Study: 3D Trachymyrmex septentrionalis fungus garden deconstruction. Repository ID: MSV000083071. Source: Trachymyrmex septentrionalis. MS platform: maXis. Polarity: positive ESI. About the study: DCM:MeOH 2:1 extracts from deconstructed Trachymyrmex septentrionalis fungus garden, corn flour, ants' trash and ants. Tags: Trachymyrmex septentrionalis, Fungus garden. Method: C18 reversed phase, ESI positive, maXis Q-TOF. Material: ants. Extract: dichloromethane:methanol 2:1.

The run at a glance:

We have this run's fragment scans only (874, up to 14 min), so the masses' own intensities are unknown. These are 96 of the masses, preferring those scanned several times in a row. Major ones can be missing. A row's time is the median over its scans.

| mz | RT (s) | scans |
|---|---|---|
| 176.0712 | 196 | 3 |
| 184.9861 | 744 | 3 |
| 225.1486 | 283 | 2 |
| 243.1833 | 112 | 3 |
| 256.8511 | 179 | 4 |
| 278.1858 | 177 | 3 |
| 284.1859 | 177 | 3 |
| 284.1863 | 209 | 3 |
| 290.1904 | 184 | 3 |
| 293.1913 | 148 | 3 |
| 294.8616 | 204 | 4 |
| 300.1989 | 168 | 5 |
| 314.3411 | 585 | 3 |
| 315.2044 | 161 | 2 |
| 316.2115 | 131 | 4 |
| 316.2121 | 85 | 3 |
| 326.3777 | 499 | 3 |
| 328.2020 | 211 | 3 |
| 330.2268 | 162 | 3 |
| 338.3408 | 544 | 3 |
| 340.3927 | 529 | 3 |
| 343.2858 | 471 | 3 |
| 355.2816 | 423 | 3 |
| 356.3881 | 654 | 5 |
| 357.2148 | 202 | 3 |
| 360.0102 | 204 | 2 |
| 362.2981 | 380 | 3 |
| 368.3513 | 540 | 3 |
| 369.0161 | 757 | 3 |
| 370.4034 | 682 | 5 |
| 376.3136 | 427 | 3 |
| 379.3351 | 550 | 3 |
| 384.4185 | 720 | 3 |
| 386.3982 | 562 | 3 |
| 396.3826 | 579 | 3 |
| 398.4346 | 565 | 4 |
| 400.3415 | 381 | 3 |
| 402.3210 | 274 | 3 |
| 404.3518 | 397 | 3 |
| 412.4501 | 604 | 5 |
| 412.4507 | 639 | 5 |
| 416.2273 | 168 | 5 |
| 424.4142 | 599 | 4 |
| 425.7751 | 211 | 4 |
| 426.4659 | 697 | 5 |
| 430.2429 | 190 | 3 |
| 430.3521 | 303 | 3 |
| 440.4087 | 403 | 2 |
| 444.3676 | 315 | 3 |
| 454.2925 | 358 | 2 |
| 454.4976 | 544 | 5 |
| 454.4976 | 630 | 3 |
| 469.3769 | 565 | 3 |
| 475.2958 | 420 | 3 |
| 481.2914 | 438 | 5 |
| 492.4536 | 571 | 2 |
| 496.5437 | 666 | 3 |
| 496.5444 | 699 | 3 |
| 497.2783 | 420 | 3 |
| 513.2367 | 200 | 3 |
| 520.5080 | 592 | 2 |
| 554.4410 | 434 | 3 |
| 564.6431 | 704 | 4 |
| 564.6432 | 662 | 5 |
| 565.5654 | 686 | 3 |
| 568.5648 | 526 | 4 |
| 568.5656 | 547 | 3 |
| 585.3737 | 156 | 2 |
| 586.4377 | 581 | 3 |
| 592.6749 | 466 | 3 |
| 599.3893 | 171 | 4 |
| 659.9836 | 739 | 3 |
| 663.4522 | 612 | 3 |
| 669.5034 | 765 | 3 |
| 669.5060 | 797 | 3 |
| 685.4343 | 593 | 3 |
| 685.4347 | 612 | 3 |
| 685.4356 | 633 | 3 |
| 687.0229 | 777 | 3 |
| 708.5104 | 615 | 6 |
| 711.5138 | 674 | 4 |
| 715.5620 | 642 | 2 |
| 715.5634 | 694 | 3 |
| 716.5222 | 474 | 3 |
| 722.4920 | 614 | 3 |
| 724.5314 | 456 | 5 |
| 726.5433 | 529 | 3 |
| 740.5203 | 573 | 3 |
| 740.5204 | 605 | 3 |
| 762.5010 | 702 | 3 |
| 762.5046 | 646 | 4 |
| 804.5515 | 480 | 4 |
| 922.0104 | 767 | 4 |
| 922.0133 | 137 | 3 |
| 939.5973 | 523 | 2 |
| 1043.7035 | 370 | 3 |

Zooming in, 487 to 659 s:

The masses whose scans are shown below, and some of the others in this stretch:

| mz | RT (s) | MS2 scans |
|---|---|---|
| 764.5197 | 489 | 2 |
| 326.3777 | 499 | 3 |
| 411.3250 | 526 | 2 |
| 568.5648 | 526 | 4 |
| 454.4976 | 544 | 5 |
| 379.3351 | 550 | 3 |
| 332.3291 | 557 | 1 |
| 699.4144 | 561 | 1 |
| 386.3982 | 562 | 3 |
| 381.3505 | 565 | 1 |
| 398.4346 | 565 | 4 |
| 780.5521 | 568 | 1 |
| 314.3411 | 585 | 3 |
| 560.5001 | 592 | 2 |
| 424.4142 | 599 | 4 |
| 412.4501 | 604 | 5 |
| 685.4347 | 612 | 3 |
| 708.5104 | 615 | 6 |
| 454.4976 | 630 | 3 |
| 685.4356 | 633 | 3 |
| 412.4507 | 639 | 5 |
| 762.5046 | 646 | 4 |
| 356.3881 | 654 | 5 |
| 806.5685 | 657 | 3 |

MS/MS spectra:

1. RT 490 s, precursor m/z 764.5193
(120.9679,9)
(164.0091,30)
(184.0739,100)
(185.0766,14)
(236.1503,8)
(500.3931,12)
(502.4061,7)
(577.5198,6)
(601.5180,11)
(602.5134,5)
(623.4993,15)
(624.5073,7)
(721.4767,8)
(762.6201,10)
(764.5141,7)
Tentative composition C41H76NNaO8P+. Class: Glycerophospholipids.
Assigned peaks:
764.5141 = C41H76NNaO8P+ precursor
721.4767 = C39H71NaO8P+ (C2H5N lost)
502.4061 = C28H57NO4P+
236.1503 = C10H22NO5+
164.0091 = C2H8NNaO4P+

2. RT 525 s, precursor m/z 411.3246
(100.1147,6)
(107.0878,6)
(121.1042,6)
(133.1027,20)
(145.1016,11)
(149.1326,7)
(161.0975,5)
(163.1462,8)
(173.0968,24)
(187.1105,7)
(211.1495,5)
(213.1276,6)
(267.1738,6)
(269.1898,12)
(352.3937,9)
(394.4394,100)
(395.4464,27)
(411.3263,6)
Small ions: 149.1326 C11H17+, 145.1016 C11H13+.

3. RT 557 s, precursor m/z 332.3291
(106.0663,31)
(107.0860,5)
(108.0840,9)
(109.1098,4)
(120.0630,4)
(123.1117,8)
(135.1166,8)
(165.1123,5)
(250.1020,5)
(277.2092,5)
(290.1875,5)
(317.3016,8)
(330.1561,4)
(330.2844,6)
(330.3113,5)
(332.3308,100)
Tentative composition C23H42N+. A better scan would help confirm this.

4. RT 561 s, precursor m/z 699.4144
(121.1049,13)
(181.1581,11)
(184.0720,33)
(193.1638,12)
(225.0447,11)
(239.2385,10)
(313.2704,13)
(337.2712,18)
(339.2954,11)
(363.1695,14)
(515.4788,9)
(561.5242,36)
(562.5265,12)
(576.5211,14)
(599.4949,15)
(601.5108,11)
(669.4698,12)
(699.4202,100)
No confident match or formula.

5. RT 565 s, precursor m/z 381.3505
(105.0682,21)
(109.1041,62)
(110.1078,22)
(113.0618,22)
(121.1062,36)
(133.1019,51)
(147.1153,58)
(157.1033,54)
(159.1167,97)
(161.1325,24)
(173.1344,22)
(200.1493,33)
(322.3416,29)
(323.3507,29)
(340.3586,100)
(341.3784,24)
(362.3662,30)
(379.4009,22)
Tentative composition C28H45+. This spectrum alone may not be enough to confirm it.

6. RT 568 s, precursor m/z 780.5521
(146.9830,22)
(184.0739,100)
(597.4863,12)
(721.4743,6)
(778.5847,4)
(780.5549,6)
Tentative composition C42H80NNaO8P+. Class: Glycerophospholipids.
Assigned peaks:
780.5549 = C42H80NNaO8P+ precursor
146.9830 = C2H5NaO4P+

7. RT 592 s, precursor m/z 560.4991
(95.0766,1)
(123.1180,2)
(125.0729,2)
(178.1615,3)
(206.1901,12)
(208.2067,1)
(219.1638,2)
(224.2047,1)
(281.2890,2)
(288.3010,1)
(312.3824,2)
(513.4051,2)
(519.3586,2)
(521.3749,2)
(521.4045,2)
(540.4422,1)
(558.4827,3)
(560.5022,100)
Composition C34H67NNaO3+; not identified further. This ion alone may not settle the call.

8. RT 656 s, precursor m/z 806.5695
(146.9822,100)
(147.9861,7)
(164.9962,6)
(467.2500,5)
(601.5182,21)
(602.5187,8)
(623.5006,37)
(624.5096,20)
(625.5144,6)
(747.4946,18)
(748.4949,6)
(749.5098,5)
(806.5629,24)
Tentative composition C44H82NNaO8P+. Class: Glycerophospholipids.
Assigned peaks:
806.5629 = C44H82NNaO8P+ precursor
749.5098 = C41H75NaO8P+ (C3H7N lost)
748.4949 = C40H72NNaO8P+ (C4H10 lost)
747.4946 = C41H73NaO8P+ (C3H9N lost)
624.5096 = C35H72NNaO4P+
146.9822 = C2H5NaO4P+

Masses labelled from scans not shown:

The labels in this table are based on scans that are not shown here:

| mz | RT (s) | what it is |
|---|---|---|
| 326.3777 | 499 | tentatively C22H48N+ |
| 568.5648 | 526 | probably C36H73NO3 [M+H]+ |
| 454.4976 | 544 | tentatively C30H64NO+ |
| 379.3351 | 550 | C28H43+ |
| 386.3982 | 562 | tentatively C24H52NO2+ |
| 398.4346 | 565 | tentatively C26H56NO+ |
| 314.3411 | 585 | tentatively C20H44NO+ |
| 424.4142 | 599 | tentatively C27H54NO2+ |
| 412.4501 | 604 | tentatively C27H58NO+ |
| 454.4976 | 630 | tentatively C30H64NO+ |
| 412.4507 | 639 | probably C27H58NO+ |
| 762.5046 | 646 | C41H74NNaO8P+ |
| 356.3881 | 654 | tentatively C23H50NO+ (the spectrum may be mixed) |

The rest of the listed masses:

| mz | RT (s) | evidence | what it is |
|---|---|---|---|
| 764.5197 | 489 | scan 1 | tentatively C41H76NNaO8P+ |
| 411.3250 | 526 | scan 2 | not assigned |
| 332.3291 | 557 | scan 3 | tentatively C23H42N+ |
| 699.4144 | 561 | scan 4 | not assigned |
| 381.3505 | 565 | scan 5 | tentatively C28H45+ |
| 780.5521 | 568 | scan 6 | tentatively C42H80NNaO8P+ |
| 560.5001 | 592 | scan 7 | probably C34H67NNaO3+ |
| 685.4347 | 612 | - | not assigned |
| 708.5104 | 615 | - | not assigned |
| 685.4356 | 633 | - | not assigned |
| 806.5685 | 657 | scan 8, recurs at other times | tentatively C44H82NNaO8P+ (perhaps background, or a peak's tail) |